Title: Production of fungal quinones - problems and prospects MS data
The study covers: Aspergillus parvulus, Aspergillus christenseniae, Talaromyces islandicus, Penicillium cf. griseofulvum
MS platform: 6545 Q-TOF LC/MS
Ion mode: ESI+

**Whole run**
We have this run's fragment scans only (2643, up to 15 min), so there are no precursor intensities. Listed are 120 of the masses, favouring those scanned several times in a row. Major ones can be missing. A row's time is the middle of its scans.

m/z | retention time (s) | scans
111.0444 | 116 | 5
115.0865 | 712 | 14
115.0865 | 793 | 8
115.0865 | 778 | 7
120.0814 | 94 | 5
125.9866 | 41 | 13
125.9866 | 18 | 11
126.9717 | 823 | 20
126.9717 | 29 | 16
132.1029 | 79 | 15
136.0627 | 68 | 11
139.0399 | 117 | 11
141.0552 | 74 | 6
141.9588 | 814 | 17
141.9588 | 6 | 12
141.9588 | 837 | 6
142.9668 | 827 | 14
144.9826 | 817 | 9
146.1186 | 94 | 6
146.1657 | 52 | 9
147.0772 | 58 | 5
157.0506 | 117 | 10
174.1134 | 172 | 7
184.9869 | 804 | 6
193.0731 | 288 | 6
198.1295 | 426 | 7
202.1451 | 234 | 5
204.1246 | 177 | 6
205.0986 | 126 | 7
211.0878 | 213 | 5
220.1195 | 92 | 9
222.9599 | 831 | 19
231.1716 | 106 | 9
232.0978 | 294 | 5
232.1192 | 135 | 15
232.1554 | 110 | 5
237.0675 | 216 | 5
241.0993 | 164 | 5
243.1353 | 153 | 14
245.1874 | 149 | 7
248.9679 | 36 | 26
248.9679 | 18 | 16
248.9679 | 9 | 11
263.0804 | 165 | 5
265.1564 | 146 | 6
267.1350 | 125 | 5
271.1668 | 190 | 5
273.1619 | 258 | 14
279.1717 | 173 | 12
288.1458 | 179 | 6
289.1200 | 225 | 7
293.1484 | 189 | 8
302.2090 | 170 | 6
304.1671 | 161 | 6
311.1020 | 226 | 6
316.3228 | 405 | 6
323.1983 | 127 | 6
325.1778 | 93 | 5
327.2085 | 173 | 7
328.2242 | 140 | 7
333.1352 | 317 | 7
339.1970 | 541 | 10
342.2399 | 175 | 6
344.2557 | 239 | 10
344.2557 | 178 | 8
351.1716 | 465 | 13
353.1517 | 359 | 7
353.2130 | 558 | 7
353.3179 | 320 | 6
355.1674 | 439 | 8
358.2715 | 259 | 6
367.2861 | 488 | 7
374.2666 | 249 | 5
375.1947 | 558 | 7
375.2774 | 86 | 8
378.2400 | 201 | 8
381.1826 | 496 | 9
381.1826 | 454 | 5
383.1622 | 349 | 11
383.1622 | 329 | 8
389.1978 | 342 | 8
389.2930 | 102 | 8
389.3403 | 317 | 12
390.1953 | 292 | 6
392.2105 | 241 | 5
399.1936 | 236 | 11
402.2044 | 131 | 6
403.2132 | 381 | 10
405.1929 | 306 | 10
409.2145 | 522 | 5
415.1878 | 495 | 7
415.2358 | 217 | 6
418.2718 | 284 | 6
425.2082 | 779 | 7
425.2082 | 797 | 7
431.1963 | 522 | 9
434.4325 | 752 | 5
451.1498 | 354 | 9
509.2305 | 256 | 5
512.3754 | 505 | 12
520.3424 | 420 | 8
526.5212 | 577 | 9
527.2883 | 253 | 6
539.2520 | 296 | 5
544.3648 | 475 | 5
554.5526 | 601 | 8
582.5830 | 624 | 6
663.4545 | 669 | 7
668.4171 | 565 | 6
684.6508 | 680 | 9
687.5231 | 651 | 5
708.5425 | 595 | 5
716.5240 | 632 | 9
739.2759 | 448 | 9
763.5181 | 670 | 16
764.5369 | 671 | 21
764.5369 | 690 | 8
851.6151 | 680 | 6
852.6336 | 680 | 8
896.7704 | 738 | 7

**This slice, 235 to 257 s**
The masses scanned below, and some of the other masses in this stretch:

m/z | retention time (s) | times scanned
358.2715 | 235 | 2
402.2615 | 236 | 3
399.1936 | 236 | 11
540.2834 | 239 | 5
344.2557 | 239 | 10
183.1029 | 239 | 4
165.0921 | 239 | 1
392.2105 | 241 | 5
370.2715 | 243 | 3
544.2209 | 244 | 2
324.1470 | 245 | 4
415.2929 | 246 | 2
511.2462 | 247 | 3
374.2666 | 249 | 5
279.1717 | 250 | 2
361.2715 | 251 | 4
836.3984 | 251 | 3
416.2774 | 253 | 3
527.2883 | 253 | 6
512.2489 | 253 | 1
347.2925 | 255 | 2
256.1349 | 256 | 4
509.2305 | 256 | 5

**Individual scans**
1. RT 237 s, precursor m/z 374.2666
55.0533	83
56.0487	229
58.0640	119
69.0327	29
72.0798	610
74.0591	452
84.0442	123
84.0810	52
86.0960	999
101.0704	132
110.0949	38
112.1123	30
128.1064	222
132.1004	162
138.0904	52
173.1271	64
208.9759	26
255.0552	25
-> Ion C18H36N3O5+, likely [M+H]+ of C18H35N3O5; structure open. Confidence 0.85. Class: Polypeptides. A better scan would help confirm this.
Peak assignments: m/z 173.1271 C8H17N2O2+; m/z 138.0904 C8H12NO+; m/z 132.1004 C6H14NO2+; m/z 128.1064 C7H14NO+; m/z 101.0704 C4H9N2O+; m/z 86.0960 C5H12N+; m/z 84.0810 C5H10N+; m/z 84.0442 C4H6NO+; m/z 74.0591 C3H8NO+; m/z 72.0798 C4H10N+; m/z 58.0640 C3H8N+; m/z 56.0487 C3H6N+; m/z 55.0533 C4H7+

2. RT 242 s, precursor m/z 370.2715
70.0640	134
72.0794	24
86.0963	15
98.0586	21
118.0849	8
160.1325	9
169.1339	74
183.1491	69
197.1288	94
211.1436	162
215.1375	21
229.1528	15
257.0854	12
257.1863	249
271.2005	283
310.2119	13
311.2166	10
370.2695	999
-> Ion C19H36N3O4+, likely [M+H]+ of C19H35N3O4; structure open. A better scan would help confirm this. Confidence 0.92.
Peak assignments: m/z 370.2695 precursor; m/z 310.2119 C16H28N3O3+ (C3H8O lost); m/z 271.2005 C14H27N2O3+ (C5H9NO lost); m/z 257.1863 C13H25N2O3+ (C6H11NO lost); m/z 229.1528 C11H21N2O3+ (C8H15NO lost); m/z 215.1375 C10H19N2O3+ (C9H17NO lost); m/z 211.1436 C11H19N2O2+ (C8H17NO2 lost); m/z 197.1288 C10H17N2O2+ (C9H19NO2 lost); m/z 183.1491 C10H19N2O+ (C9H17NO3 lost); m/z 169.1339 C9H17N2O+; m/z 98.0586 C5H8NO+; m/z 86.0963 C5H12N+; m/z 72.0794 C4H10N+; m/z 70.0640 C4H8N+

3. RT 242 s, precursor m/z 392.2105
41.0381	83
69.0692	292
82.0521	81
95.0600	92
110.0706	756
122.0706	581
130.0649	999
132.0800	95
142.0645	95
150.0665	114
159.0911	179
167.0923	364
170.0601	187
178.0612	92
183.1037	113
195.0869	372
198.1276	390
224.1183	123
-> Neutral formula C22H25N5O2 ([M+H]+); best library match Roquefortine D, SMILES C=CC(C)(C)C12CC3C(=O)NC(Cc4cnc[nH]4)C(=O)N3C1Nc1ccccc12.
Peak assignments: m/z 224.1183 C14H14N3+ (C8H12N2O2 lost); m/z 198.1276 C14H16N+ (C8H10N4O2 lost); m/z 195.0869 C8H11N4O2+ (C14H15N lost); m/z 183.1037 C13H13N+•; m/z 178.0612 C8H8N3O2+; m/z 170.0601 C11H8NO+; m/z 167.0923 C7H11N4O+; m/z 159.0911 C10H11N2+; m/z 150.0665 C7H8N3O+; m/z 142.0645 C10H8N+; m/z 132.0800 C9H10N+; m/z 130.0649 C9H8N+; m/z 122.0706 C6H8N3+; m/z 110.0706 C5H8N3+ histidine immonium; m/z 95.0600 C5H7N2+; m/z 69.0692 C5H9+; m/z 41.0381 C3H5+

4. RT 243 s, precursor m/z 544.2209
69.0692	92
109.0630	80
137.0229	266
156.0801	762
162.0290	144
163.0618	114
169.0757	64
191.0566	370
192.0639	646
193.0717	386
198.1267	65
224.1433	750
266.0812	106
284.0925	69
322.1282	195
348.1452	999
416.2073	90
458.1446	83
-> Small ions: 156.0801 C11H10N+, 69.0692 C5H9+. Formula: undetermined. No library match.

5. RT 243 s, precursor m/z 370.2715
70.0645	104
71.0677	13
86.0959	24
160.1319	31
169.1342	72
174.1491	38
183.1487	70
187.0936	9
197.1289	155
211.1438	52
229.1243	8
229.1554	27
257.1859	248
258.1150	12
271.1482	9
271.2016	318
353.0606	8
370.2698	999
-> Ion C19H36N3O4+, likely [M+H]+ of C19H35N3O4; structure open. A better scan would help confirm this. Confidence 0.92.
Peak assignments: m/z 370.2698 precursor; m/z 271.2016 C14H27N2O3+ (C5H9NO lost); m/z 257.1859 C13H25N2O3+ (C6H11NO lost); m/z 229.1554 C11H21N2O3+ (C8H15NO lost); m/z 211.1438 C11H19N2O2+ (C8H17NO2 lost); m/z 197.1289 C10H17N2O2+ (C9H19NO2 lost); m/z 183.1487 C10H19N2O+ (C9H17NO3 lost); m/z 174.1491 C9H20NO2+ (C10H16N2O2 lost); m/z 169.1342 C9H17N2O+; m/z 160.1319 C8H18NO2+; m/z 86.0959 C5H12N+; m/z 70.0645 C4H8N+

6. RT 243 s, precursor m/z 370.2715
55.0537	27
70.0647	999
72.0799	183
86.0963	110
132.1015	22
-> Ion C19H36N3O4+, likely [M+H]+ of C19H35N3O4; structure open. Confidence 0.98.
Peak assignments: m/z 86.0963 C5H12N+; m/z 72.0799 C4H10N+; m/z 70.0647 C4H8N+

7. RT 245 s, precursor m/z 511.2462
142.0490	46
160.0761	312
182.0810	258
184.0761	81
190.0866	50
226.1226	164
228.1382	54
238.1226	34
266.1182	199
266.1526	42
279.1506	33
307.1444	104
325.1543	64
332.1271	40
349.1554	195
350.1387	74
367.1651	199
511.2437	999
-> Small ions: 142.0490 C6H8NO3+. Formula candidates: C28H35N2O7+, score 0.11. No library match.

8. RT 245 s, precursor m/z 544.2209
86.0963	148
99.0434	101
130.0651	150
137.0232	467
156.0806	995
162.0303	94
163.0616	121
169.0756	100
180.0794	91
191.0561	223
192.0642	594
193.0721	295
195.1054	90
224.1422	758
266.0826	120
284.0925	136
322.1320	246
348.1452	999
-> Small ions: 156.0806 C11H10N+, 130.0651 C9H8N+, 86.0963 C5H12N+. Formula: undetermined. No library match.

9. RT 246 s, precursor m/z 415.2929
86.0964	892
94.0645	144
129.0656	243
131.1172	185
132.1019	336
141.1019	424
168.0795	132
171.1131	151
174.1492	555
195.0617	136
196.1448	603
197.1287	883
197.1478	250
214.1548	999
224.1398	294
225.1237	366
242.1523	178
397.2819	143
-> Small ions: 174.1492 C9H20NO2+, 94.0645 C6H8N+, 86.0964 C5H12N+. Formula candidates: C20H39N4O5+, score 0.29; C18H44N2O6P+, score 0.12. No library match.

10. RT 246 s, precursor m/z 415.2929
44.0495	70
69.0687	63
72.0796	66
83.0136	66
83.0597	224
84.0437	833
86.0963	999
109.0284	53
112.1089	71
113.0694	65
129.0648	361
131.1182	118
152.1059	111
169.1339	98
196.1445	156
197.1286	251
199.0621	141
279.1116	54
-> Small ions: 169.1339 C9H17N2O+, 131.1182 C6H15N2O+, 86.0963 C5H12N+, 84.0437 C4H6NO+, 83.0597 C4H7N2+, 83.0136 C4H3O2+, 72.0796 C4H10N+, 69.0687 C5H9+, 44.0495 C2H6N+. Formula: undetermined. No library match.

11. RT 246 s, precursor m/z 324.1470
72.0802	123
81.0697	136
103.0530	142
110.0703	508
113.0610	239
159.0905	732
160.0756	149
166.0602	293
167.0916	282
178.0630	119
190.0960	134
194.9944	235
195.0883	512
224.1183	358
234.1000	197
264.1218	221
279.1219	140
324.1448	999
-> Tentative composition C17H18N5O2+. Possibly formed in the source. Confidence 0.76.
Peak assignments: m/z 324.1448 precursor; m/z 279.1219 C16H15N4O+ (CH3NO lost); m/z 264.1218 C15H14N5+ (C2H4O2 lost); m/z 224.1183 C14H14N3+ (C3H4N2O2 lost); m/z 195.0883 C8H11N4O2+ (C9H7N lost); m/z 190.0960 C10H12N3O+ (C7H6N2O lost); m/z 167.0916 C7H11N4O+ (C10H7NO lost); m/z 166.0602 C7H8N3O2+ (C10H10N2 lost); m/z 160.0756 C10H10NO+ (C7H8N4O lost); m/z 159.0905 C10H11N2+ (C7H7N3O2 lost); m/z 110.0703 C5H8N3+; m/z 103.0530 C8H7+; m/z 81.0697 C6H9+; m/z 72.0802 C4H10N+

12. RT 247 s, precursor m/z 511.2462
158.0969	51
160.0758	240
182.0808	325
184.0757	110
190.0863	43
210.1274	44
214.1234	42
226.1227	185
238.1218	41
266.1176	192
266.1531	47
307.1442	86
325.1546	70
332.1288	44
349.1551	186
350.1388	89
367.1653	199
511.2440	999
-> Small ions: 158.0969 C11H12N+. Formula candidates: C28H35N2O7+, score 0.10. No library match.

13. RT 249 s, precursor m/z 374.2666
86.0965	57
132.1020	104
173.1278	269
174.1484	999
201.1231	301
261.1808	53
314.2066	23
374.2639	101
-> Ion C18H36N3O5+, likely [M+H]+ of C18H35N3O5; structure open. Confidence 0.85. Class: Polypeptides. A better scan would help confirm this.
Peak assignments: m/z 374.2639 precursor; m/z 261.1808 C12H25N2O4+ (C6H11NO lost); m/z 201.1231 C9H17N2O3+ (C9H19NO2 lost); m/z 174.1484 C9H20NO2+; m/z 173.1278 C8H17N2O2+; m/z 132.1020 C6H14NO2+; m/z 86.0965 C5H12N+

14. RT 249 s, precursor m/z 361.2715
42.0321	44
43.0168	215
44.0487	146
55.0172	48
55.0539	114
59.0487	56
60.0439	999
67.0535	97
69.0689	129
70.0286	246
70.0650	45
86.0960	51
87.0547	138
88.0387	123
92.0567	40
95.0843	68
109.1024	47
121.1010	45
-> Ion C18H37N2O5+, likely [M+H]+ of C18H36N2O5; structure open. Confidence 0.94.
Possible structures for C18H36N2O5 [M+H]+ (probability): Neoenactin NL1, CCCCCC(O)CCCCCCC(=O)CCN(O)C(=O)C(N)CO, p=0.37; not listed, p=0.63
Peak assignments: m/z 121.1010 C9H13+; m/z 95.0843 C7H11+; m/z 88.0387 C3H6NO2+; m/z 87.0547 C3H7N2O+; m/z 86.0960 C5H12N+; m/z 70.0650 C4H8N+; m/z 70.0286 C3H4NO+; m/z 69.0689 C5H9+; m/z 67.0535 C5H7+; m/z 60.0439 C2H6NO+; m/z 59.0487 C3H7O+; m/z 55.0539 C4H7+; m/z 55.0172 C3H3O+; m/z 44.0487 C2H6N+; m/z 43.0168 C2H3O+

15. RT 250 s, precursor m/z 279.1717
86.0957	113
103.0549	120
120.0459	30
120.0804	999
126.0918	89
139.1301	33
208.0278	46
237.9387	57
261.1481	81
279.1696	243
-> [M+H]+ of C15H22N2O3; a weak lead is 2-[[(2S)-2-amino-3-phenylpropanoyl]amino]hexanoic acid, CCCCC(NC(=O)C(N)Cc1ccccc1)C(=O)O or something close to it. Confidence 0.52. Class: Carboxylic acids and derivatives.
Peak assignments: m/z 279.1696 precursor; m/z 126.0918 C7H12NO+ (C8H11NO2 lost); m/z 120.0804 C8H10N+ (C7H13NO3 lost); m/z 103.0549 C8H7+ (C7H16N2O3 lost); m/z 86.0957 C5H12N+ (C10H11NO3 lost)

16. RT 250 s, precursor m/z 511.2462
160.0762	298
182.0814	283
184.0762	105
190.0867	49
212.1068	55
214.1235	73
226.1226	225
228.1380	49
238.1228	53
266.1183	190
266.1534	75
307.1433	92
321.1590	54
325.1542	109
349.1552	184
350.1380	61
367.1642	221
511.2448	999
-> Formula candidates: C28H35N2O7+, score 0.10. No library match.

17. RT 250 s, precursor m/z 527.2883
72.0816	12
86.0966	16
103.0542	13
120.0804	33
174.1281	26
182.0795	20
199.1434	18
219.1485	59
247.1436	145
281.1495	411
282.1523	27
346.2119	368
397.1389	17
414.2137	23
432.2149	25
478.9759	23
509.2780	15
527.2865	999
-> Likely Bilaid B, CC(C)C(NC(=O)C(N)Cc1ccccc1)C(=O)NC(C(=O)NC(Cc1ccc(O)cc1)C(=O)O)C(C)C or a close isomer (C28H38N4O6, [M+H]+). Confidence 0.72. Class: Carboxylic acids and derivatives.
Peak assignments: m/z 527.2865 precursor; m/z 432.2149 C27H30NO4+; m/z 397.1389 C21H21N2O6+ (C7H18N2 lost); m/z 346.2119 C19H28N3O3+ (C9H11NO3 lost); m/z 281.1495 C14H21N2O4+; m/z 247.1436 C14H19N2O2+; m/z 219.1485 C13H19N2O+; m/z 199.1434 C10H19N2O2+; m/z 174.1281 C12H16N+; m/z 120.0804 C8H10N+

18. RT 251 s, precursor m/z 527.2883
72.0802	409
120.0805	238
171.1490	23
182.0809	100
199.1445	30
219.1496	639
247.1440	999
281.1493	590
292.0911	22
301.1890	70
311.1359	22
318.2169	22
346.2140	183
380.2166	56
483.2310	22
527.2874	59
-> [M+H]+ of C28H38N4O6; a weak lead is Bilaid B, CC(C)C(NC(=O)C(N)Cc1ccccc1)C(=O)NC(C(=O)NC(Cc1ccc(O)cc1)C(=O)O)C(C)C or something close to it. Confidence 0.64. Class: Carboxylic acids and derivatives.
Peak assignments: m/z 527.2874 precursor; m/z 380.2166 C19H30N3O5+ (C9H9NO lost); m/z 301.1890 C18H25N2O2+; m/z 281.1493 C14H21N2O4+; m/z 247.1440 C14H19N2O2+; m/z 219.1496 C13H19N2O+; m/z 182.0809 C9H12NO3+; m/z 120.0805 C8H10N+; m/z 72.0802 C4H10N+

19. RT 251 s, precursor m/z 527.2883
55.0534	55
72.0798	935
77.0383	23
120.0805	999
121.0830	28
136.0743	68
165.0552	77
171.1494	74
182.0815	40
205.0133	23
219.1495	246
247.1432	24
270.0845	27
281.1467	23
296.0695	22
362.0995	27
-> [M+H]+ of C28H38N4O6; a weak lead is Val-Phe-Val-Tyr, CC(C)C(N)C(=O)NC(Cc1ccccc1)C(=O)NC(C(=O)NC(Cc1ccc(O)cc1)C(=O)O)C(C)C or something close to it. Confidence 0.52.
Peak assignments: m/z 219.1495 C13H19N2O+; m/z 182.0815 C9H12NO3+; m/z 171.1494 C9H19N2O+; m/z 165.0552 C9H9O3+; m/z 136.0743 C8H10NO+; m/z 120.0805 C8H10N+; m/z 72.0798 C4H10N+; m/z 55.0534 C4H7+

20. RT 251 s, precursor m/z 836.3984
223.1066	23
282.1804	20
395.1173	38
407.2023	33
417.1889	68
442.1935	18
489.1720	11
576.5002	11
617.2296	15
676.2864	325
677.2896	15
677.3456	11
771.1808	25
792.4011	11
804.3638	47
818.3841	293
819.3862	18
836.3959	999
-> Losses from the precursor: H2O to 818.3841, CH4O to 804.3638. Formula: undetermined. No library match.

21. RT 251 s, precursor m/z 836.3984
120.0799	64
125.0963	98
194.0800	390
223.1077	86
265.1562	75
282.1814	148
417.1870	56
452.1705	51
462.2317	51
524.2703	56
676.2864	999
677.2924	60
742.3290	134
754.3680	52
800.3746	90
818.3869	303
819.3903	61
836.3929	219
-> Small ions: 125.0963 C8H13O+, 120.0799 C8H10N+. Formula: undetermined. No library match.

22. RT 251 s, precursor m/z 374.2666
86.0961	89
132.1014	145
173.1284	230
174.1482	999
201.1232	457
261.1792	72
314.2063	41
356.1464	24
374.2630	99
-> Ion C18H36N3O5+, likely [M+H]+ of C18H35N3O5; structure open. Confidence 0.85. Class: Polypeptides. A better scan would help confirm this.
Peak assignments: m/z 374.2630 precursor; m/z 314.2063 C15H28N3O4+ (C3H8O lost); m/z 261.1792 C12H25N2O4+ (C6H11NO lost); m/z 201.1232 C9H17N2O3+ (C9H19NO2 lost); m/z 174.1482 C9H20NO2+; m/z 173.1284 C8H17N2O2+; m/z 132.1014 C6H14NO2+; m/z 86.0961 C5H12N+

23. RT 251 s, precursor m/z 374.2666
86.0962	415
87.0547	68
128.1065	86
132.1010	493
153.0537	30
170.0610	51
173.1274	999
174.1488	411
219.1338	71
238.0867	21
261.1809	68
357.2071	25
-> Ion C18H36N3O5+, likely [M+H]+ of C18H35N3O5; structure open. Confidence 0.90. Class: Polypeptides.
Peak assignments: m/z 261.1809 C12H25N2O4+ (C6H11NO lost); m/z 219.1338 C9H19N2O4+ (C9H17NO lost); m/z 174.1488 C9H20NO2+; m/z 173.1274 C8H17N2O2+; m/z 132.1010 C6H14NO2+; m/z 128.1065 C7H14NO+; m/z 87.0547 C3H7N2O+; m/z 86.0962 C5H12N+

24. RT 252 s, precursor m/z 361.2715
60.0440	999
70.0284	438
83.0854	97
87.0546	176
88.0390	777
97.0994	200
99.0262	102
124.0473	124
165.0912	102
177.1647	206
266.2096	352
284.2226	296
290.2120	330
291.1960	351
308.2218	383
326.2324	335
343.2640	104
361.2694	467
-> Ion C18H37N2O5+, likely [M+H]+ of C18H36N2O5; structure open. Confidence 0.93.
Peak assignments: m/z 361.2694 precursor; m/z 326.2324 C18H32NO4+ (H2O + NH3 lost); m/z 308.2218 C18H30NO3+ (2 H2O + NH3 lost); m/z 290.2120 C18H28NO2+; m/z 284.2226 C16H30NO3+ (C2H7NO2 lost); m/z 266.2096 C16H28NO2+; m/z 165.0912 C10H13O2+; m/z 88.0390 C3H6NO2+; m/z 87.0546 C3H7N2O+; m/z 83.0854 C6H11+; m/z 70.0284 C3H4NO+; m/z 60.0440 C2H6NO+

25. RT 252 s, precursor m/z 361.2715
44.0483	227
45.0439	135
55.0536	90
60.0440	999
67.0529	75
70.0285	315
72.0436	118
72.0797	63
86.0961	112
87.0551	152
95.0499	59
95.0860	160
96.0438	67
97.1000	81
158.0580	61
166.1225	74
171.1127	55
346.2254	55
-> Tentative composition C18H37N2O5+. Confidence 0.55.
Possible structures for C18H36N2O5 [M+H]+ (probability): Neoenactin NL1, CCCCCC(O)CCCCCCC(=O)CCN(O)C(=O)C(N)CO, p=0.32; not listed, p=0.68
Peak assignments: m/z 171.1127 C8H15N2O2+ (C10H22O3 lost); m/z 166.1225 C10H16NO+; m/z 97.1000 C7H13+; m/z 96.0438 C5H6NO+; m/z 95.0860 C7H11+; m/z 95.0499 C6H7O+; m/z 87.0551 C3H7N2O+; m/z 86.0961 C5H12N+; m/z 72.0797 C4H10N+; m/z 72.0436 C3H6NO+; m/z 70.0285 C3H4NO+; m/z 67.0529 C5H7+; m/z 60.0440 C2H6NO+; m/z 55.0536 C4H7+; m/z 44.0483 C2H6N+

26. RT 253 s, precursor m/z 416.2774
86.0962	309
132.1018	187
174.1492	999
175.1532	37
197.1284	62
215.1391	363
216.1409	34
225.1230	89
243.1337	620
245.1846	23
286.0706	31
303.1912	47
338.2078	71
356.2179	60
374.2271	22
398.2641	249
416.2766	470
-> Ion C20H38N3O6+, likely [M+H]+ of C20H37N3O6; structure open. Confidence 0.97. Class: Polypeptides.
Peak assignments: m/z 416.2766 precursor; m/z 398.2641 C20H36N3O5+ (H2O lost); m/z 356.2179 C17H30N3O5+ (C3H8O lost); m/z 303.1912 C14H27N2O5+ (C6H11NO lost); m/z 243.1337 C11H19N2O4+ (C9H19NO2 lost); m/z 225.1230 C11H17N2O3+ (C9H21NO3 lost); m/z 215.1391 C10H19N2O3+; m/z 197.1284 C10H17N2O2+; m/z 174.1492 C9H20NO2+; m/z 132.1018 C6H14NO2+; m/z 86.0962 C5H12N+

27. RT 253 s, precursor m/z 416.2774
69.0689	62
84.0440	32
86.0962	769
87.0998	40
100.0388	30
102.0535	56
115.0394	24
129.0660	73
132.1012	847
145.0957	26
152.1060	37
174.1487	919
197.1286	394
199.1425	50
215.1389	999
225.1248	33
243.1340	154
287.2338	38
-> Ion C20H38N3O6+, likely [M+H]+ of C20H37N3O6; structure open. Confidence 0.97. Class: Polypeptides.
Peak assignments: m/z 243.1340 C11H19N2O4+ (C9H19NO2 lost); m/z 215.1389 C10H19N2O3+; m/z 199.1425 C10H19N2O2+; m/z 197.1286 C10H17N2O2+; m/z 174.1487 C9H20NO2+; m/z 132.1012 C6H14NO2+; m/z 129.0660 C5H9N2O2+; m/z 102.0535 C4H8NO2+; m/z 86.0962 C5H12N+; m/z 69.0689 C5H9+

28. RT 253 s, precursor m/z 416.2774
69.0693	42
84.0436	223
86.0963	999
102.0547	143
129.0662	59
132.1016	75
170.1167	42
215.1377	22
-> Ion C20H38N3O6+, likely [M+H]+ of C20H37N3O6; structure open. A better scan would help confirm this. Confidence 0.92.
Peak assignments: m/z 170.1167 C9H16NO2+; m/z 132.1016 C6H14NO2+; m/z 129.0662 C5H9N2O2+; m/z 102.0547 C4H8NO2+; m/z 86.0963 C5H12N+; m/z 84.0436 C4H6NO+; m/z 69.0693 C5H9+

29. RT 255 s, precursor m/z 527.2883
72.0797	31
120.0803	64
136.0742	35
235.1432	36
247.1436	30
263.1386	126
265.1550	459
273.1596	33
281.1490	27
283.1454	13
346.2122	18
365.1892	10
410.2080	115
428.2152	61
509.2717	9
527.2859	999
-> Ion C28H39N4O6+, likely [M+H]+ of C28H38N4O6; structure open. Confidence 1.00.
Possible structures for C28H38N4O6 [M+H]+ (probability): CC(C)C(N)C(=O)NC(Cc1ccc(O)cc1)C(=O)NC(Cc1ccccc1)C(=O)NC(C(=O)O)C(C)C (in silico), p=0.18; not listed, p=0.82
Peak assignments: m/z 527.2859 precursor; m/z 428.2152 C23H30N3O5+ (C5H9NO lost); m/z 410.2080 C23H28N3O4+ (C5H11NO2 lost); m/z 281.1490 C14H21N2O4+; m/z 273.1596 C16H21N2O2+; m/z 265.1550 C14H21N2O3+; m/z 263.1386 C14H19N2O3+; m/z 247.1436 C14H19N2O2+; m/z 235.1432 C13H19N2O2+; m/z 120.0803 C8H10N+; m/z 72.0797 C4H10N+

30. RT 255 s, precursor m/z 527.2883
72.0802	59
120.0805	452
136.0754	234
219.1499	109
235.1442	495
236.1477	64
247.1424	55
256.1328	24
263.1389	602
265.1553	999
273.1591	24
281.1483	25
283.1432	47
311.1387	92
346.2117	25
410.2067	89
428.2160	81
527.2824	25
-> Ion C28H39N4O6+, likely [M+H]+ of C28H38N4O6; structure open. Confidence 0.98. Class: Polypeptides.
Possible structures for C28H38N4O6 [M+H]+ (probability): CC(C)C(N)C(=O)NC(Cc1ccc(O)cc1)C(=O)NC(Cc1ccccc1)C(=O)NC(C(=O)O)C(C)C (in silico), p=0.19; not listed, p=0.81
Peak assignments: m/z 527.2824 precursor; m/z 428.2160 C23H30N3O5+ (C5H9NO lost); m/z 410.2067 C23H28N3O4+ (C5H11NO2 lost); m/z 311.1387 C18H19N2O3+; m/z 283.1432 C17H19N2O2+; m/z 265.1553 C14H21N2O3+; m/z 263.1389 C14H19N2O3+; m/z 247.1424 C14H19N2O2+; m/z 235.1442 C13H19N2O2+; m/z 219.1499 C13H19N2O+; m/z 136.0754 C8H10NO+; m/z 120.0805 C8H10N+; m/z 72.0802 C4H10N+

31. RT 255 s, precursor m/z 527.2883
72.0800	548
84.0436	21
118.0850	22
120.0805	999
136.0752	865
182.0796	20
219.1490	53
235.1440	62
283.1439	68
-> Ion formula C28H39N4O6+; adduct and structure open. Confidence 1.00. Class: Polypeptides.
Peak assignments: m/z 283.1439 C17H19N2O2+; m/z 235.1440 C13H19N2O2+; m/z 219.1490 C13H19N2O+; m/z 136.0752 C8H10NO+; m/z 120.0805 C8H10N+; m/z 72.0800 C4H10N+

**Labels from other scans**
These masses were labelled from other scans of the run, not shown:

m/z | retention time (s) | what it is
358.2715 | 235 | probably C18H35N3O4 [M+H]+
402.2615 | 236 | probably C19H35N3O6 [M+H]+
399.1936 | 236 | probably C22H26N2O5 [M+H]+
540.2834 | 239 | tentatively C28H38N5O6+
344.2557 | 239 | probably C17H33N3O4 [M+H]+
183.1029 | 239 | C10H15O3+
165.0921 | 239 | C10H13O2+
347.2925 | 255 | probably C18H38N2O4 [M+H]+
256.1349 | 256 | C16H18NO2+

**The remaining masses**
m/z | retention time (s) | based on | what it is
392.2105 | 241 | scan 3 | putatively Roquefortine D, C22H25N5O2 [M+H]+
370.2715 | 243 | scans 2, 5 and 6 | probably C19H35N3O4 [M+H]+
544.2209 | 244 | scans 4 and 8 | unknown
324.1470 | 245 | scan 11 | tentatively C17H18N5O2+
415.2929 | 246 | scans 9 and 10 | unknown
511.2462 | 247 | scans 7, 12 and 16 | unknown
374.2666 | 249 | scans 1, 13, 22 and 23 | probably C18H35N3O5 [M+H]+
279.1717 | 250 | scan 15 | tentatively 2-[[(2S)-2-amino-3-phenylpropanoyl]amino]hexanoic acid or an isomer, C15H22N2O3 [M+H]+
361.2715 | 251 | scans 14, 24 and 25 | probably C18H36N2O5 [M+H]+
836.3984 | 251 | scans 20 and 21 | unknown
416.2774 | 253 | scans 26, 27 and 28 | probably C20H37N3O6 [M+H]+
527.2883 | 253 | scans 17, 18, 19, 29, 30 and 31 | likely Bilaid B or an isomer, C28H38N4O6 [M+H]+
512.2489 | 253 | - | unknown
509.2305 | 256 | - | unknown